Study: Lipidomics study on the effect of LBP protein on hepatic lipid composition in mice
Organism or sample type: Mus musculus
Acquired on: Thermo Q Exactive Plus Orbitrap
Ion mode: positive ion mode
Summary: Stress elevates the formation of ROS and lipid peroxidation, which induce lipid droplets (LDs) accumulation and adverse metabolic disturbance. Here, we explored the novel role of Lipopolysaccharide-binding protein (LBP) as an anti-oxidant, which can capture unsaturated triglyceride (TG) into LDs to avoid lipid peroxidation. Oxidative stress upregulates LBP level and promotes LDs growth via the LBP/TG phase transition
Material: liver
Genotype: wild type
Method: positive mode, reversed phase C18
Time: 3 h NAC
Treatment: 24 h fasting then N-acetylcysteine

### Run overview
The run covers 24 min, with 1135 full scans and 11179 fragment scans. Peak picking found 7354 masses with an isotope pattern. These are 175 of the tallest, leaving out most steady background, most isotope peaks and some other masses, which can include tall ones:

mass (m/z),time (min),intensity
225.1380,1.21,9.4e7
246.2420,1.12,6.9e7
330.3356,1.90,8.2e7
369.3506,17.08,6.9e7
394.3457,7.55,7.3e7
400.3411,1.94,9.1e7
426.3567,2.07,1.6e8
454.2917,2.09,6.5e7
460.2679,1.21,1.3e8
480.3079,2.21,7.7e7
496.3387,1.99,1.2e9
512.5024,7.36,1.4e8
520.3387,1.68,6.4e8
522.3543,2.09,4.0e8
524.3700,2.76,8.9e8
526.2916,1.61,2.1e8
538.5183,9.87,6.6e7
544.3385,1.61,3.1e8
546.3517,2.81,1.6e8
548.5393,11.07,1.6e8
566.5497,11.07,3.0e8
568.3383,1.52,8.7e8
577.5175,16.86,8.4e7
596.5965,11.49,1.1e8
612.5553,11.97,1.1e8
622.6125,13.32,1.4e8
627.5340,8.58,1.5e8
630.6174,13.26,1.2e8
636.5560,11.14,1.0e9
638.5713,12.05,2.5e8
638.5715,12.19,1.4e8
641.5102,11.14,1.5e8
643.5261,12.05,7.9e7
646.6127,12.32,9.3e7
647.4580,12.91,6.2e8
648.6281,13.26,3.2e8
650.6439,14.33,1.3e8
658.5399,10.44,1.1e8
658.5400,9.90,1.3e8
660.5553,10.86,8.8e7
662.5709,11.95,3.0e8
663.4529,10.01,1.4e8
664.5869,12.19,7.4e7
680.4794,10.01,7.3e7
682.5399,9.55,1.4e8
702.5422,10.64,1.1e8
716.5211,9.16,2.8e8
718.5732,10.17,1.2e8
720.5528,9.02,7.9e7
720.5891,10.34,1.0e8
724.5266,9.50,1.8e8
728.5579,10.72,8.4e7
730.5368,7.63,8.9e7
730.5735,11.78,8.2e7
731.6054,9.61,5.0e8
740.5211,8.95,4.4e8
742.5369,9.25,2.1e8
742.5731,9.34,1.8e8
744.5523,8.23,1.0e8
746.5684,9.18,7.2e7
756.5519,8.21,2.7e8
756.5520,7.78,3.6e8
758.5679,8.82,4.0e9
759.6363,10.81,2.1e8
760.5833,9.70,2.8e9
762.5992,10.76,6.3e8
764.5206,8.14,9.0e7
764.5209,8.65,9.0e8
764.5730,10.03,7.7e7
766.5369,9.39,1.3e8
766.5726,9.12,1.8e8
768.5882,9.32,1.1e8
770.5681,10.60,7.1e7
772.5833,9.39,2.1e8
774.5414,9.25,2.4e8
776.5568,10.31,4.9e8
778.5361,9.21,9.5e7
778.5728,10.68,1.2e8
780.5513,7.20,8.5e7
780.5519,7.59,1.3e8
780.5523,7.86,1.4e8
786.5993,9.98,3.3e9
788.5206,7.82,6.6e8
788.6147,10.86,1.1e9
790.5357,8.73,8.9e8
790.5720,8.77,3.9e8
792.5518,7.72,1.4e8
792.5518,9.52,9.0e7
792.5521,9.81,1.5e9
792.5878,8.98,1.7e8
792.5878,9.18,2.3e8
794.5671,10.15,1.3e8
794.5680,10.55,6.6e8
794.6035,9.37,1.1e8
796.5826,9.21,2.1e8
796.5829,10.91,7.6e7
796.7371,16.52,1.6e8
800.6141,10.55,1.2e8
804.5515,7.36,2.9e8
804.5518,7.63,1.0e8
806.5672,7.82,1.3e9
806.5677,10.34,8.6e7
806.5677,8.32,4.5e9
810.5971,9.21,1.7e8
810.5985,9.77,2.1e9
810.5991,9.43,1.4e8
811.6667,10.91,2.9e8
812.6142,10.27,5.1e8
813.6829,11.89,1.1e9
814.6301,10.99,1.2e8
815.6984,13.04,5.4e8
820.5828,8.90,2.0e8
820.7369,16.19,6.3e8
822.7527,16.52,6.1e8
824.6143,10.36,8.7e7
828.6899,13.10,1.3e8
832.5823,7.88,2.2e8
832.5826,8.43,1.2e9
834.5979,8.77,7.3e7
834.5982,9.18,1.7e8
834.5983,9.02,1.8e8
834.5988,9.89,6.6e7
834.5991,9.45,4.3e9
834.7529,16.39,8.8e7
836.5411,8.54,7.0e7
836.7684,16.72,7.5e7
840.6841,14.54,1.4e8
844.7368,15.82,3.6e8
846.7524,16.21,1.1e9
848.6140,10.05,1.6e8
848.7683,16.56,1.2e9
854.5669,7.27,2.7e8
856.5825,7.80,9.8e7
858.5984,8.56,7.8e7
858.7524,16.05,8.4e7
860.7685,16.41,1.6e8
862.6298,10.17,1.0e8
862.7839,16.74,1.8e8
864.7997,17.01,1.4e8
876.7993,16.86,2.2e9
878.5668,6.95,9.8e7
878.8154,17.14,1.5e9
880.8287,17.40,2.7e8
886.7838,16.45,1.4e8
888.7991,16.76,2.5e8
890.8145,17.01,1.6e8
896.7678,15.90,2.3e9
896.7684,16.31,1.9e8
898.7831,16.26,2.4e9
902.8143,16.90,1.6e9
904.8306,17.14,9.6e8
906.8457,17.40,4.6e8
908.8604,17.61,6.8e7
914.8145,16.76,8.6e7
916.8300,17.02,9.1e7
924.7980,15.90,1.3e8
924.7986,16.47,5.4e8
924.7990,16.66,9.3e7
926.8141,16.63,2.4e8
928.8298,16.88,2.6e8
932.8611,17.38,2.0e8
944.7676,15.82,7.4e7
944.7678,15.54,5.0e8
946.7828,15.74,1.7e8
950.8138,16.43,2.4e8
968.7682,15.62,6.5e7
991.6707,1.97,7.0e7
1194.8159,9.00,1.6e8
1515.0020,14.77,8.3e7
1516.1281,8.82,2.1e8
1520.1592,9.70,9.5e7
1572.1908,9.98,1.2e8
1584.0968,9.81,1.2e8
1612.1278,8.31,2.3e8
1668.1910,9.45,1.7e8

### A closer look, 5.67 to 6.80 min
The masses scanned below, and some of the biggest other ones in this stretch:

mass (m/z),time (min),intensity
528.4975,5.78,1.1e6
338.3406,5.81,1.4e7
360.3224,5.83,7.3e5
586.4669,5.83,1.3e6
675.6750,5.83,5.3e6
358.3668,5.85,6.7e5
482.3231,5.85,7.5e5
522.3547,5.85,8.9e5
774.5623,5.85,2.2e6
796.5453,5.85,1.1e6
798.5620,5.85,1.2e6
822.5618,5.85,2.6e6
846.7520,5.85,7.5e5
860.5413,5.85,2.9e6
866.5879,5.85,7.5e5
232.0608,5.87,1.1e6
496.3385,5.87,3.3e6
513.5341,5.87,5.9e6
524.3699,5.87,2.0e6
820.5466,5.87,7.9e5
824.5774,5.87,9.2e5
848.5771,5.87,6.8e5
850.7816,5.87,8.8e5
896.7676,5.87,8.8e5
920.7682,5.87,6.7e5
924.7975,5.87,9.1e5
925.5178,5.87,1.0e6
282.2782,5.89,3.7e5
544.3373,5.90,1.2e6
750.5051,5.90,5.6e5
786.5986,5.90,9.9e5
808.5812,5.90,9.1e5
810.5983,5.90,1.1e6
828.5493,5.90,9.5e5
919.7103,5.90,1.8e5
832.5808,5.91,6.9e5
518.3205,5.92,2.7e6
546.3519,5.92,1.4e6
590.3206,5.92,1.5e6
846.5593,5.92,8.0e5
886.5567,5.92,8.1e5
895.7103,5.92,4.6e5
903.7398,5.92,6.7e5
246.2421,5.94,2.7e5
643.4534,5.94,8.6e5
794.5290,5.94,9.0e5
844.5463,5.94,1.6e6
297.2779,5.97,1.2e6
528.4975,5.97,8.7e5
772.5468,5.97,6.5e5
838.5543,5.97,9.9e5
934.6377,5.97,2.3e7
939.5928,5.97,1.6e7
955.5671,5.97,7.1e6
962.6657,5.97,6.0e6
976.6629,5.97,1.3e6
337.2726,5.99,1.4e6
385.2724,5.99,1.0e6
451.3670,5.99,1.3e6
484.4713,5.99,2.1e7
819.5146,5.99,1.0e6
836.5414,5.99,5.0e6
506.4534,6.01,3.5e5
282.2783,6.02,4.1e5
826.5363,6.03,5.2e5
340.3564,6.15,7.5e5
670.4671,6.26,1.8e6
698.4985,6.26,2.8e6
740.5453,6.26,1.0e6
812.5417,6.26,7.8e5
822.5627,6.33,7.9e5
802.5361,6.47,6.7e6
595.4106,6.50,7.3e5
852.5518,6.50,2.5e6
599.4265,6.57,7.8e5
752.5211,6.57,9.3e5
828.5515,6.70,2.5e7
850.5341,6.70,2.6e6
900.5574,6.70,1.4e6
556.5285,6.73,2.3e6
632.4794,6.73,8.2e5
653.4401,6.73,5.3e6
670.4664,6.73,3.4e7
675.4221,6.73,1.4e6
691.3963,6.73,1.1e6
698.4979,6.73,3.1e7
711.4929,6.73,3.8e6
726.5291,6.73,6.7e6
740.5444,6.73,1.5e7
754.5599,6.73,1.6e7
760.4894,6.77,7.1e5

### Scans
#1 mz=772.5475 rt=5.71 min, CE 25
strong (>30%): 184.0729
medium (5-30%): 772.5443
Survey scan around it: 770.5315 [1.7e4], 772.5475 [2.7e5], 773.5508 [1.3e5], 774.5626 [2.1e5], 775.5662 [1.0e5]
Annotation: Likely the lipid PC 34:3;O (C42H78NO9P, [M+H]+). Confidence 0.86.
Fragment ions: 184.0729 = C5H15NO4P+; 772.5443 = C42H79NO9P+ (precursor)

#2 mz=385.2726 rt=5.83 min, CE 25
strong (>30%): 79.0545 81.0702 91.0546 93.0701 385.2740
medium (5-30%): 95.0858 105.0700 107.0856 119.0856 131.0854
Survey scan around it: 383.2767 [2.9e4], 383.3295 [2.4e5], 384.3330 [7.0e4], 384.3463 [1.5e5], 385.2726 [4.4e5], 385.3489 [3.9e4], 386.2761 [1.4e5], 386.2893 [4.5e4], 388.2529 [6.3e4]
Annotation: The ion is C25H37O3+. Confidence 1.00.
Fragment ions: 79.0545 = C6H7+; 81.0702 = C6H9+; 91.0546 = C7H7+; 93.0701 = C7H9+; 95.0858 = C7H11+; 105.0700 = C8H9+; 107.0856 = C8H11+; 119.0856 = C9H11+; 131.0854 = C10H11+; 385.2740 = C25H37O3+ (precursor)

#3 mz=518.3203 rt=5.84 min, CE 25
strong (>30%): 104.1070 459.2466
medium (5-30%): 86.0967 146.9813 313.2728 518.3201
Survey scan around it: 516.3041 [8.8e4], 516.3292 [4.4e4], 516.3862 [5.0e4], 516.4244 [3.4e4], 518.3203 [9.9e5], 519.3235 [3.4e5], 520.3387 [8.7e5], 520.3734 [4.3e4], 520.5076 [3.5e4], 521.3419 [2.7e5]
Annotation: LPC 16:0, C24H50NO7P, [M+Na]+ (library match). The spectrum gives chain length, not branching or attachment site.
Fragment ions: 86.0967 = C5H12N+; 104.1070 = C5H14NO+; 146.9813 = C2H5NaO4P+; 518.3201 = C24H50NNaO7P+ (precursor)

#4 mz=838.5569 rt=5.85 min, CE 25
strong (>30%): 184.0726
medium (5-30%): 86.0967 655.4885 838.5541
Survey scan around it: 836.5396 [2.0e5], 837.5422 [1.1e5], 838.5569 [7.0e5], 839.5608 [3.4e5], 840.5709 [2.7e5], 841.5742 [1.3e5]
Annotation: The ion is C46H81NO10P+. Confidence 0.97. Class: Glycerophospholipids.
Fragment ions: 86.0967 = C5H12N+; 838.5541 = C46H81NO10P+ (precursor)

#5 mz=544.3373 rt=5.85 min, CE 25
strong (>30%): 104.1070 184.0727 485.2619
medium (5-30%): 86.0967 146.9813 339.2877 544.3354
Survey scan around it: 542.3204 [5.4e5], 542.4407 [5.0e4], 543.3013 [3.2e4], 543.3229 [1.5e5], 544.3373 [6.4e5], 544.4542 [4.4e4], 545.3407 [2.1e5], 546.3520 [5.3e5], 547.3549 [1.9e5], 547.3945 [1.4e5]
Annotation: The ion is C26H52NNaO7P+. Confidence 1.00. Class: Glycerophospholipids.
Fragment ions: 86.0967 = C5H12N+; 104.1070 = C5H14NO+; 146.9813 = C2H5NaO4P+; 339.2877 = C19H40NaO3+; 544.3354 = C26H52NNaO7P+ (precursor)

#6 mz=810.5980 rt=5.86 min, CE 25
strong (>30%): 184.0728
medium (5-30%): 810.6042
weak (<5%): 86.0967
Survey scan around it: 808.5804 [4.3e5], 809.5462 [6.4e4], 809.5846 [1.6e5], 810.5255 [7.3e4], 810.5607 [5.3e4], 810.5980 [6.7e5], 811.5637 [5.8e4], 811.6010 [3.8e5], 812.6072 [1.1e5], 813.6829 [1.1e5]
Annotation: Level 3: PC 38:4 | C46H84NO8P | [M+H]+.
Fragment ions: 86.0967 = C5H12N+; 184.0728 = C5H15NO4P+; 810.6042 = C46H85NO8P+ (precursor)

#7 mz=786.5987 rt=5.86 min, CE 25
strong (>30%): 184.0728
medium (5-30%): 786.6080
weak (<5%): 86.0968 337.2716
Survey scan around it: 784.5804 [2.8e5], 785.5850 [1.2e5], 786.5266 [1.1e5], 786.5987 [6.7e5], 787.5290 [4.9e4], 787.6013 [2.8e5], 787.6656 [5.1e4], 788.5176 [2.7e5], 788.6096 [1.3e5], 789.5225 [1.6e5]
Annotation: [M+H]+ of PC 36:2, C44H84NO8P (rule-based lipid annotation). Only the total of carbons and double bonds is known.
Fragment ions: 86.0968 = C5H12N+; 184.0728 = C5H15NO4P+; 786.6080 = C44H85NO8P+ (precursor)

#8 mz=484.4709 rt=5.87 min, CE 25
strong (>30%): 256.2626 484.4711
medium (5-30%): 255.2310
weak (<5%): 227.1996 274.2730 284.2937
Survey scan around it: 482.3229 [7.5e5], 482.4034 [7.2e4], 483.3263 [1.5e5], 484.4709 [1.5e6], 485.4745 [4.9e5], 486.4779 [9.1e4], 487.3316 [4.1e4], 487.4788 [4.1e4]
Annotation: Best ion formula, uncertain: C30H62NO3+. A better scan would help confirm this.

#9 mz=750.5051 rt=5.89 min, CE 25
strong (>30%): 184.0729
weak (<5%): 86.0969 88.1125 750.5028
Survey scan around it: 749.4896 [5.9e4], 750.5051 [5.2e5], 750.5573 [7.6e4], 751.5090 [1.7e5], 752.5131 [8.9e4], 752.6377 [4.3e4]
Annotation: PC 34:6, C42H72NO8P, [M+H]+; phosphatidylcholine by its class-specific fragments.
Fragment ions: 86.0969 = C5H12N+; 88.1125 = C5H14N+; 184.0729 = C5H15NO4P+; 750.5028 = C42H73NO8P+ (precursor)

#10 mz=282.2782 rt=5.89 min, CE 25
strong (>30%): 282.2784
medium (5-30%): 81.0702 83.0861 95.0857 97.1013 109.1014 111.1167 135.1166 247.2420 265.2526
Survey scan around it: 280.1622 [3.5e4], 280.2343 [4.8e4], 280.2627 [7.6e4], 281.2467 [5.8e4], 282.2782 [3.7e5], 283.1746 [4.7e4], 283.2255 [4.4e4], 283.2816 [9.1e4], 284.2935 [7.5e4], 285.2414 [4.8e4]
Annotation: [M+H]+ of C18H35NO. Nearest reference: FA 18:1 amide; the fit is partial. The chain is known only by its carbons and double bonds.
Fragment ions: 81.0702 = C6H9+; 83.0861 = C6H11+; 95.0857 = C7H11+; 97.1013 = C7H13+; 109.1014 = C8H13+; 111.1167 = C8H15+; 135.1166 = C10H15+; 247.2420 = C18H31+; 265.2526 = C18H33O+; 282.2784 = C18H36NO+ (precursor)

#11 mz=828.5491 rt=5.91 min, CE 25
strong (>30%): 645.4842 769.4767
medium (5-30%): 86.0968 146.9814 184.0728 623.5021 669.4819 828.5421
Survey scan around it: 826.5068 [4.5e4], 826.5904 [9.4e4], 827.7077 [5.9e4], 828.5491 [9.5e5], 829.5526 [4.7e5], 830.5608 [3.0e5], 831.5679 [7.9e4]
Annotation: C46H80NNaO8P+; most likely C46H80NO8P as [M+Na]+. No structure assigned. Confidence 0.95. Class: Glycerophospholipids.
Fragment ions: 86.0968 = C5H12N+; 146.9814 = C2H5NaO4P+; 769.4767 = C43H71NaO8P+

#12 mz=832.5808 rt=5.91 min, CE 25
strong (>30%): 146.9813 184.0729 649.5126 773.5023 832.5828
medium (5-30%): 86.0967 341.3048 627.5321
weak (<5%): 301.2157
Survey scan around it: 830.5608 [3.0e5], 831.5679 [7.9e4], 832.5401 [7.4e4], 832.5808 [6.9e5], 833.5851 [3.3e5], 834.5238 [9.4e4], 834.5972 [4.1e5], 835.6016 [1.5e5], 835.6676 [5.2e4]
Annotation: C46H84NNaO8P+; most likely C46H84NO8P as [M+Na]+. No structure assigned. Confidence 0.96. Class: Glycerophospholipids.
Fragment ions: 86.0967 = C5H12N+; 146.9813 = C2H5NaO4P+; 341.3048 = C21H41O3+; 627.5321 = C39H72NaO4+; 832.5828 = C46H84NNaO8P+ (precursor)

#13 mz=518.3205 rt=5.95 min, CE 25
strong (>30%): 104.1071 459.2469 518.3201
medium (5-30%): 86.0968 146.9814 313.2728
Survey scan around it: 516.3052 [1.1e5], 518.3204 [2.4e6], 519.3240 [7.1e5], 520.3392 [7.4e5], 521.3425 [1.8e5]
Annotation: C24H50NO7P, seen as [M+Na]+: LPC 16:0. Class: lysophosphatidylcholine.
Fragment ions: 86.0968 = C5H12N+; 104.1071 = C5H14NO+; 146.9814 = C2H5NaO4P+; 518.3201 = C24H50NNaO7P+ (precursor)

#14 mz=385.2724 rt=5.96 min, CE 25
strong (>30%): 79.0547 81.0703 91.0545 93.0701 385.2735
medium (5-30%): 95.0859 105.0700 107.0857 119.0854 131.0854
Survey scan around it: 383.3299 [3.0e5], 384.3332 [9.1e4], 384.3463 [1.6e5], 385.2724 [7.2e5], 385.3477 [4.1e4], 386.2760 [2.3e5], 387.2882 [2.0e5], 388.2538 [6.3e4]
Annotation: The ion is C25H37O3+. Confidence 1.00.
Fragment ions: 79.0547 = C6H7+; 81.0703 = C6H9+; 91.0545 = C7H7+; 93.0701 = C7H9+; 95.0859 = C7H11+; 105.0700 = C8H9+; 107.0857 = C8H11+; 119.0854 = C9H11+; 131.0854 = C10H11+; 385.2735 = C25H37O3+ (precursor)

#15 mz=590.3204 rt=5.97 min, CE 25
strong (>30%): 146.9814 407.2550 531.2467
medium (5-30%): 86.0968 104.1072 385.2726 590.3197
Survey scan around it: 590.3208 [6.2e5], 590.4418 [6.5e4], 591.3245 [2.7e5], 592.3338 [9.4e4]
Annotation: A weak lead: LPC 22:6, C30H50NO7P, [M+Na]+. Confidence 0.62.
Fragment ions: 86.0968 = C5H12N+; 104.1072 = C5H14NO+; 146.9814 = C2H5NaO4P+; 531.2467 = C27H41NaO7P+; 590.3197 = C30H50NNaO7P+ (precursor)

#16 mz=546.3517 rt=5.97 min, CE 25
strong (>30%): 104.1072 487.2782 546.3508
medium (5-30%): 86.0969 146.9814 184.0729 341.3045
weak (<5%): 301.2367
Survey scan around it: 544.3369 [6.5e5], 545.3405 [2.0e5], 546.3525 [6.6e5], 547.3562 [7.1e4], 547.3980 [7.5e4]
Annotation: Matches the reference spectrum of LPC 18:0: C26H54NO7P, ion [M+Na]+.
Fragment ions: 104.1072 = C5H14NO+; 146.9814 = C2H5NaO4P+; 341.3045 = C21H41O3+; 487.2782 = C23H45NaO7P+; 546.3508 = C26H54NNaO7P+ (precursor)

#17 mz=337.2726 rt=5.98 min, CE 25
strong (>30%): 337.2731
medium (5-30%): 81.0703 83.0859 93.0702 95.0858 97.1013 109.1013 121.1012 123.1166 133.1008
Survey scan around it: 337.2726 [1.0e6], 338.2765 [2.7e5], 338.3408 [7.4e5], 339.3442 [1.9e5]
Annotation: The ion is C21H37O3+. May be an in-source fragment. Confidence 1.00.
Fragment ions: 81.0703 = C6H9+; 83.0859 = C6H11+; 93.0702 = C7H9+; 95.0858 = C7H11+; 97.1013 = C7H13+; 109.1013 = C8H13+; 121.1012 = C9H13+; 123.1166 = C9H15+; 133.1008 = C10H13+; 337.2731 = C21H37O3+ (precursor)

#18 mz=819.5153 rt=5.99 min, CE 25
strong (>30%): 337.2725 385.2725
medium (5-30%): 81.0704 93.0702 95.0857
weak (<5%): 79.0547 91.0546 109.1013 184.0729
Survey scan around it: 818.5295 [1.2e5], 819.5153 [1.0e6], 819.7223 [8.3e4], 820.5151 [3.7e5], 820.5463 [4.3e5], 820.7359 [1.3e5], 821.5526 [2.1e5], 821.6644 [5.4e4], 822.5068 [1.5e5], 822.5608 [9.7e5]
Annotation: Best ion formula, uncertain: C46H76O10P+.

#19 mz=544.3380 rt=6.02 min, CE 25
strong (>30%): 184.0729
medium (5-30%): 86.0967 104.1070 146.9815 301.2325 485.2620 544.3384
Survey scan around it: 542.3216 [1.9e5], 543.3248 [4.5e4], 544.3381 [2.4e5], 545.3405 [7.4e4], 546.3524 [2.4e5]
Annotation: Likely the lipid LPC 20:4 (C28H50NO7P, [M+H]+). Confidence 0.89.
Fragment ions: 86.0967 = C5H12N+; 104.1070 = C5H14NO+; 184.0729 = C5H15NO4P+; 544.3384 = C28H51NO7P+ (precursor)

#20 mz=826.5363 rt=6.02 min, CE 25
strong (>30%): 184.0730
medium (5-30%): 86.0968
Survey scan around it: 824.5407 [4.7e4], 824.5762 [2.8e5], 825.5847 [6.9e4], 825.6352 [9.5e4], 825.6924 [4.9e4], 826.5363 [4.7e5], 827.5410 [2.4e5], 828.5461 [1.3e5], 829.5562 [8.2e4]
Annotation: Lipid PC 40:10 (C48H76NO8P, [M+H]+); chains and positions are not fixed. Confidence 0.99.
Fragment ions: 86.0968 = C5H12N+; 184.0730 = C5H15NO4P+

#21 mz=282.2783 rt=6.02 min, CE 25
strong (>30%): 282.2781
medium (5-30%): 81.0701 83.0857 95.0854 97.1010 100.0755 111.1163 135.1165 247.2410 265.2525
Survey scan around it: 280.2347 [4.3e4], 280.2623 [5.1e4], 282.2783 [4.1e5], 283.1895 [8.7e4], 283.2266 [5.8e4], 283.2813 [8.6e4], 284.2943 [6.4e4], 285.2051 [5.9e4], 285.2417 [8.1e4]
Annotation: C18H36NO+; most likely C18H35NO as [M+H]+. No structure assigned. Confidence 0.75. Class: Fatty Acyls.
Fragment ions: 81.0701 = C6H9+; 83.0857 = C6H11+; 95.0854 = C7H11+; 97.1010 = C7H13+; 100.0755 = C5H10NO+; 111.1163 = C8H15+; 135.1165 = C10H15+; 265.2525 = C18H33O+; 282.2781 = C18H36NO+ (precursor)

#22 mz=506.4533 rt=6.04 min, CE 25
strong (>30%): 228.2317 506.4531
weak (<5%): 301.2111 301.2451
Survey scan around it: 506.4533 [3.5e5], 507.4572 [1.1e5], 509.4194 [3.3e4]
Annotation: Best ion formula, uncertain: C30H61NNaO3+. Another ion of the same compound would help confirm this. Confidence 0.82.
Fragment ions: 228.2317 = C14H30NO+; 506.4531 = C30H61NNaO3+ (precursor)

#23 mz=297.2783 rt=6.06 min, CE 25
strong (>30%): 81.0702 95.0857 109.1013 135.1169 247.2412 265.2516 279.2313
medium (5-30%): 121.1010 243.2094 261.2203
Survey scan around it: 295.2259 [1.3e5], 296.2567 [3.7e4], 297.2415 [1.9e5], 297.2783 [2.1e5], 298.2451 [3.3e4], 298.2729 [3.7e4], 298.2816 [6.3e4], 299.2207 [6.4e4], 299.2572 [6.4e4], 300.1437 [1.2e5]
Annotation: The ion is C19H37O2+. Confidence 1.00.
Fragment ions: 81.0702 = C6H9+; 95.0857 = C7H11+; 109.1013 = C8H13+; 121.1010 = C9H13+; 135.1169 = C10H15+

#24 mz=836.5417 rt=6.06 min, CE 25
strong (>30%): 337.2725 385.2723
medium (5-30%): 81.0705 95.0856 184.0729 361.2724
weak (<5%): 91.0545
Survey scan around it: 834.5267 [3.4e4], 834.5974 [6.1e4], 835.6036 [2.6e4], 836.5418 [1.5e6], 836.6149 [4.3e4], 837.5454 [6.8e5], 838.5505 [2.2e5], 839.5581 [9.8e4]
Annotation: The ion is C46H79NO10P+.

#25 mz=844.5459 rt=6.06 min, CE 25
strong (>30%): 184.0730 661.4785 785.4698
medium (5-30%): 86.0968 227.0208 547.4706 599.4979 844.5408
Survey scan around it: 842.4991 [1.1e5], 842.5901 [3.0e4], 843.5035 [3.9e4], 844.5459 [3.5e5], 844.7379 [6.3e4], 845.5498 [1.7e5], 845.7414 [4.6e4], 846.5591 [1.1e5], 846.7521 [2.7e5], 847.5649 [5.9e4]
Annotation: Best ion formula, uncertain: C46H80NNaO9P+. A better scan would help confirm this. Confidence 0.78.
Fragment ions: 86.0968 = C5H12N+; 844.5408 = C46H80NNaO9P+ (precursor)

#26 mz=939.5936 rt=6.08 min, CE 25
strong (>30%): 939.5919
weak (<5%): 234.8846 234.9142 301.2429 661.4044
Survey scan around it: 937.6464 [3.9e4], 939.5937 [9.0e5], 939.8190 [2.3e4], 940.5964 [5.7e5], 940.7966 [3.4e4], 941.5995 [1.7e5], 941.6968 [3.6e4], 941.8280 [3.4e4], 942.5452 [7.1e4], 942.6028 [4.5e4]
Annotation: Best ion formula, uncertain: C56H84NaO10+. Another ion of the same compound would help confirm this.

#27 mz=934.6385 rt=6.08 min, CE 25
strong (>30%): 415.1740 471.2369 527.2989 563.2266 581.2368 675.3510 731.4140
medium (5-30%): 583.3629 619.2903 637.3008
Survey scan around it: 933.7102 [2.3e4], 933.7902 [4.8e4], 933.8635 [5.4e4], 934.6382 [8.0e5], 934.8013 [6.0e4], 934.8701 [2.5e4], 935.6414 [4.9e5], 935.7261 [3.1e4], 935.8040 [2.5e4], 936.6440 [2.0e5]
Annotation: Appears at about the same time as scan 26, and the two masses fit one molecule, C56H84O10, as [M+Na]+ there and [M+NH4]+ here. Tentatively CC(C)(C)c1cc(CCC(=O)OCC(CO)(COC(=O)CCc2cc(C(C)(C)C)c(O)c(C(C)(C)C)c2)COC(=O)CCc2cc(C(C)(C)C)c(O)c(C(C)(C)C)c2)cc(C(C)(C)C)c1O (C56H84O10, [M+NH4]+). Confidence 0.70.
Fragment ions: 415.1740 = C23H27O7+; 471.2369 = C27H35O7+; 527.2989 = C31H43O7+; 581.2368 = C32H37O10+; 583.3629 = C35H51O7+; 637.3008 = C36H45O10+
Structure candidates for C56H84O10 [M+NH4]+, most likely first: 70% CC(C)(C)c1cc(CCC(=O)OCC(CO)(COC(=O)CCc2cc(C(C)(C)C)c(O)c(C(C)(C)C)c2)COC(=O)CCc2cc(C(C)(C)C)c(O)c(C(C)(C)C)c2)cc(C(C)(C)C)c1O; 30% none of these

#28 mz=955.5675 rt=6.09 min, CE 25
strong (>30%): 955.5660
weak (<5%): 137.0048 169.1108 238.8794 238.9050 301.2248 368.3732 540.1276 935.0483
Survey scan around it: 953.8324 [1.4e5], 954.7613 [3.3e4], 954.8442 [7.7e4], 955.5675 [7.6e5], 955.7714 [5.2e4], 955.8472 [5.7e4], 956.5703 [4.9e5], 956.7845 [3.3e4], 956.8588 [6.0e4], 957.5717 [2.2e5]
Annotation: Comes out with scan 27, and together they fit one molecule, C56H84O10, as [M+NH4]+ there and [M+K]+ here. The ion is then C56H84KO10+.

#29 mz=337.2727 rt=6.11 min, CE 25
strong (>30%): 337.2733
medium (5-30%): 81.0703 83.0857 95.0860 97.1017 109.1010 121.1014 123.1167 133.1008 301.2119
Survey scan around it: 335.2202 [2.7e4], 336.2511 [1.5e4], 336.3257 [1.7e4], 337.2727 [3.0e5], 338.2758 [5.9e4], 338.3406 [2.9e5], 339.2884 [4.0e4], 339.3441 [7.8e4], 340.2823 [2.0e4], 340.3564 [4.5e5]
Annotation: The ion is C21H37O3+. May be an in-source fragment. Confidence 1.00.
Fragment ions: 81.0703 = C6H9+; 83.0857 = C6H11+; 95.0860 = C7H11+; 97.1017 = C7H13+; 109.1010 = C8H13+; 121.1014 = C9H13+; 123.1167 = C9H15+; 133.1008 = C10H13+; 337.2733 = C21H37O3+ (precursor)

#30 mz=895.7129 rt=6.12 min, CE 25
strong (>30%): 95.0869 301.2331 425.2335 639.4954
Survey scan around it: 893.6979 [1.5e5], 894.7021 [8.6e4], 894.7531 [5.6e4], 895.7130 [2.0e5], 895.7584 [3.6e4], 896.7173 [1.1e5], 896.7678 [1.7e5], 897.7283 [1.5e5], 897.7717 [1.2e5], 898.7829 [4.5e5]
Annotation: The ion is C55H100KO6+. Another ion of the same compound would help confirm this.

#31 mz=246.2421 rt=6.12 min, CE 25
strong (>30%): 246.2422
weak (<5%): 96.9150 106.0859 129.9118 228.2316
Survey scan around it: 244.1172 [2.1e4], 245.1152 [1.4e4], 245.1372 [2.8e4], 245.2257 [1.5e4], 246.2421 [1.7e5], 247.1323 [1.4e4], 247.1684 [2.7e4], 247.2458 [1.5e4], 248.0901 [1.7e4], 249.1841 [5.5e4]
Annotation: The ion is C14H32NO2+. Confidence 0.94.
Fragment ions: 106.0859 = C4H12NO2+; 228.2316 = C14H30NO+; 246.2422 = C14H32NO2+ (precursor)

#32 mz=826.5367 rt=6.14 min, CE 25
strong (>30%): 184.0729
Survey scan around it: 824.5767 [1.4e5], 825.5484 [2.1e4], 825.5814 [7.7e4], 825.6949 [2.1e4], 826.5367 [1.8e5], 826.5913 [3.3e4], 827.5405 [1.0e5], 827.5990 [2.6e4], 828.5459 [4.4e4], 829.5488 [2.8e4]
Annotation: Lipid: PC 40:10 (C48H76NO8P, [M+H]+).
Fragment ions: 184.0729 = C5H15NO4P+

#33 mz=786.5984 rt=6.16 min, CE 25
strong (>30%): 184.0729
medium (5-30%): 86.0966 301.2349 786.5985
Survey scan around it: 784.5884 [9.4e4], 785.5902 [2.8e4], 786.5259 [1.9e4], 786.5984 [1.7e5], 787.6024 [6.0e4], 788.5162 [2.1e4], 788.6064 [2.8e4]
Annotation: [M+H]+ of PC 36:2, C44H84NO8P (rule-based lipid annotation).
Fragment ions: 86.0966 = C5H12N+; 184.0729 = C5H15NO4P+; 786.5985 = C44H85NO8P+ (precursor)

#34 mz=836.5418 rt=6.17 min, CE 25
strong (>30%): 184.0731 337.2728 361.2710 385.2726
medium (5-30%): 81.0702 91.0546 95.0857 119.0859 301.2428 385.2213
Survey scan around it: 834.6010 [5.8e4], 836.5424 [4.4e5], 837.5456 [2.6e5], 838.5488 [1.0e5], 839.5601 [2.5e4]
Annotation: The ion is C46H79NO10P+. Confidence 0.95.
Fragment ions: 81.0702 = C6H9+; 91.0546 = C7H7+; 95.0857 = C7H11+; 119.0859 = C9H11+; 184.0731 = C5H15NO4P+; 337.2728 = C21H37O3+; 385.2213 = C20H33O7+; 385.2726 = C18H42O6P+

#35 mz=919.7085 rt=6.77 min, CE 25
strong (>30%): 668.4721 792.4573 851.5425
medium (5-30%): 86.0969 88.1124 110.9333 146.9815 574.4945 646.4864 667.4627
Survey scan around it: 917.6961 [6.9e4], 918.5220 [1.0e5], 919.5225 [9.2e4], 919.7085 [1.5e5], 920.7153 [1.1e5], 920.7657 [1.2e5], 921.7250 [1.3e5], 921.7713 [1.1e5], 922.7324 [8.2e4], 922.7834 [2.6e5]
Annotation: By mass alone: 88.1124 C5H14N+, 86.0969 C5H12N+.

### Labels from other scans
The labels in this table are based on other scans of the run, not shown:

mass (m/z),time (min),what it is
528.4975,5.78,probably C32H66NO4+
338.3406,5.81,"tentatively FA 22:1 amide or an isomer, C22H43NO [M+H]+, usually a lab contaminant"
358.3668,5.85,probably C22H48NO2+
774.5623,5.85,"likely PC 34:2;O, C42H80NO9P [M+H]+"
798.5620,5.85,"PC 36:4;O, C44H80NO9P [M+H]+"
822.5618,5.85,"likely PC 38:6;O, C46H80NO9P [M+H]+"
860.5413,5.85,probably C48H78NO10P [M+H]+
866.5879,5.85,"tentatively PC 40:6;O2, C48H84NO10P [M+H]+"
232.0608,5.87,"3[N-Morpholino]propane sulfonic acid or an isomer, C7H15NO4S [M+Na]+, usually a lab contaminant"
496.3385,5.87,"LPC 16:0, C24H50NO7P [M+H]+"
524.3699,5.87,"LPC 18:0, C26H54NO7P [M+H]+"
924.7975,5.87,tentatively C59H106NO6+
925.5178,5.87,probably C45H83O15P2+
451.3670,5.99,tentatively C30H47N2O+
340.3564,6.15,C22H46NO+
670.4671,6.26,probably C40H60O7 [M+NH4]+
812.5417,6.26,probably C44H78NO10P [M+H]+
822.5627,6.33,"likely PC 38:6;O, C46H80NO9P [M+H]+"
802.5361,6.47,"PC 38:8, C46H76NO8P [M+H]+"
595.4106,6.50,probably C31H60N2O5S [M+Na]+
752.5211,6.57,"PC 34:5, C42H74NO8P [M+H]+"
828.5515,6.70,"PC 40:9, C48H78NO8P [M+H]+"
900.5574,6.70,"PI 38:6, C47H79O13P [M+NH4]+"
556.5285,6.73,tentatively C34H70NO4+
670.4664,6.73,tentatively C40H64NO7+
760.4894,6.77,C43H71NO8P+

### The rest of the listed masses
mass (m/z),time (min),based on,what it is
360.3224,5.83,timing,"probably [M+Na]+ of the molecule that gives 338.3406 (tentatively FA 22:1 amide or an isomer), usually a lab contaminant"
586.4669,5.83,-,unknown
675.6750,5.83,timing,"probably [2M+H]+ of the molecule that gives 338.3406 (tentatively FA 22:1 amide or an isomer), usually a lab contaminant"
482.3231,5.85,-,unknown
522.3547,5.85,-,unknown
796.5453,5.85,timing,probably [M+Na]+ of the molecule that gives 774.5623 (likely PC 34:2;O)
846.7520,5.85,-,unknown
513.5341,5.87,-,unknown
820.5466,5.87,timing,probably [M+Na]+ of the molecule that gives 798.5620 (PC 36:4;O)
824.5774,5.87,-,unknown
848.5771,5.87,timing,probably [M+H-H2O]+ of the molecule that gives 866.5879 (tentatively PC 40:6;O2)
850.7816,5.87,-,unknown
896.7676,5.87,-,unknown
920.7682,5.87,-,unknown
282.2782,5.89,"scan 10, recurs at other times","tentatively FA 18:1 amide or an isomer, C18H35NO [M+H]+, usually a lab contaminant (perhaps background, or a peak's tail)"
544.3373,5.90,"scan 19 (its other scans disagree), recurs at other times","likely LPC 20:4, C28H50NO7P [M+H]+ (perhaps background, or a peak's tail)"
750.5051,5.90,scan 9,"PC 34:6, C42H72NO8P [M+H]+"
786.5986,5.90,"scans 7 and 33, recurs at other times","PC 36:2, C44H84NO8P [M+H]+ (perhaps background, or a peak's tail)"
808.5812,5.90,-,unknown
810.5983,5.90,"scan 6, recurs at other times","PC 38:4, C46H84NO8P [M+H]+ (perhaps background, or a peak's tail)"
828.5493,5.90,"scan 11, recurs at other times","probably C46H80NO8P [M+Na]+ (perhaps background, or a peak's tail)"
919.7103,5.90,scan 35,unknown
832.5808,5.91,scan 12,probably C46H84NO8P [M+Na]+
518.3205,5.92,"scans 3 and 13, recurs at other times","putatively LPC 16:0, C24H50NO7P [M+Na]+ (perhaps background, or a peak's tail)"
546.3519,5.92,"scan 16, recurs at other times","putatively LPC 18:0, C26H54NO7P [M+Na]+ (perhaps background, or a peak's tail)"
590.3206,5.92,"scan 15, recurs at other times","tentatively LPC 22:6, C30H50NO7P [M+Na]+ (perhaps background, or a peak's tail)"
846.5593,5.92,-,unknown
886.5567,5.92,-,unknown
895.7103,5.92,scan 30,probably C55H100KO6+
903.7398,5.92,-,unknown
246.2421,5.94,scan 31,C14H32NO2+
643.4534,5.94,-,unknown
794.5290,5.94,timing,probably [M+Na]+ of the molecule that gives 772.5468 (likely PC 34:3;O)
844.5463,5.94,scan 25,tentatively C46H80NNaO9P+
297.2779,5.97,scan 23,C19H37O2+
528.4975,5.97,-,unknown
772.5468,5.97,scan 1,"likely PC 34:3;O, C42H78NO9P [M+H]+"
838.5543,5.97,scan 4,C46H81NO10P+
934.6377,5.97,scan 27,"tentatively CC(C)(C)c1cc(CCC(=O)OCC(CO)(COC(=O)CCc2cc(C(C)(C)C)c(O)c(C(C)(C)C)c2)COC(=O)CCc2cc(C(C)(C)C)c(O)c(C(C)(C)C)c2)cc(C(C)(C)C)c1O, C56H84O10 [M+NH4]+, usually a lab contaminant"
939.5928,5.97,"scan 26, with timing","probably [M+Na]+ of the molecule that gives 934.6377 (C56H84O10), usually a lab contaminant"
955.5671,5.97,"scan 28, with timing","probably [M+K]+ of the molecule that gives 934.6377 (C56H84O10), usually a lab contaminant"
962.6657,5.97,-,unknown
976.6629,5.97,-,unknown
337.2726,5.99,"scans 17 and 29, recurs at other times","C21H37O3+ (perhaps background, or a peak's tail)"
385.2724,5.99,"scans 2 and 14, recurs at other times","C25H37O3+ (perhaps background, or a peak's tail)"
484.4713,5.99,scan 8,tentatively C30H62NO3+
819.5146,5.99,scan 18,tentatively C46H76O10P+
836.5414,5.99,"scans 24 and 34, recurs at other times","probably C46H79NO10P+ (perhaps background, or a peak's tail)"
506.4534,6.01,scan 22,tentatively C30H61NNaO3+
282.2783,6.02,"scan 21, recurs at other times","probably C18H35NO [M+H]+ (perhaps background, or a peak's tail)"
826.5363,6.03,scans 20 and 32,"PC 40:10, C48H76NO8P [M+H]+"
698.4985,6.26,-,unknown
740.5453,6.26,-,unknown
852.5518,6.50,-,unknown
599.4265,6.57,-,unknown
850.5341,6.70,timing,probably [M+Na]+ of the molecule that gives 828.5515 (PC 40:9)
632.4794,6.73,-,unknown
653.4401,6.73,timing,probably [M+H]+ of the molecule that gives 670.4664 (tentatively C40H60O7)
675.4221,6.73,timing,probably [M+Na]+ of the molecule that gives 670.4664 (tentatively C40H60O7)
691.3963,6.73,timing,probably [M+K]+ of the molecule that gives 670.4664 (tentatively C40H60O7)
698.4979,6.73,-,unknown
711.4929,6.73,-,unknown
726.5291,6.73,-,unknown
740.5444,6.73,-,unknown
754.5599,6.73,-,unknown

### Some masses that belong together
- At 5.81 min, 3 masses probably come from one molecule, tentatively FA 22:1 amide or an isomer (C22H43NO), usually a lab contaminant: 338.3406 [M+H]+, 360.3224 [M+Na]+ and 675.6750 [2M+H]+.
- At 5.85 min, 2 masses probably come from one molecule, likely PC 34:2;O (C42H80NO9P): 774.5623 [M+H]+ and 796.5453 [M+Na]+.
- At 5.85 min, 2 masses probably come from one molecule, PC 36:4;O (C44H80NO9P): 798.5620 [M+H]+ and 820.5466 [M+Na]+.
- At 5.85 min, 2 masses probably come from one molecule, tentatively PC 40:6;O2 (C48H84NO10P): 866.5879 [M+H]+ and 848.5771 [M+H-H2O]+.
- At 5.97 min, 2 masses probably come from one molecule, likely PC 34:3;O (C42H78NO9P): 772.5468 [M+H]+ and 794.5290 [M+Na]+.
- At 5.97 min, 3 masses probably come from one molecule, tentatively CC(C)(C)c1cc(CCC(=O)OCC(CO)(COC(=O)CCc2cc(C(C)(C)C)c(O)c(C(C)(C)C)c2)COC(=O)CCc2cc(C(C)(C)C)c(O)c(C(C)(C)C)c2)cc(C(C)(C)C)c1O (C56H84O10), usually a lab contaminant: 934.6377 [M+NH4]+, 939.5928 [M+Na]+ and 955.5671 [M+K]+.
- At 6.70 min, 2 masses probably come from one molecule, PC 40:9 (C48H78NO8P): 828.5515 [M+H]+ and 850.5341 [M+Na]+.
- At 6.73 min, 4 masses probably come from one molecule, C40H60O7: 670.4664 [M+NH4]+, 653.4401 [M+H]+, 675.4221 [M+Na]+ and 691.3963 [M+K]+.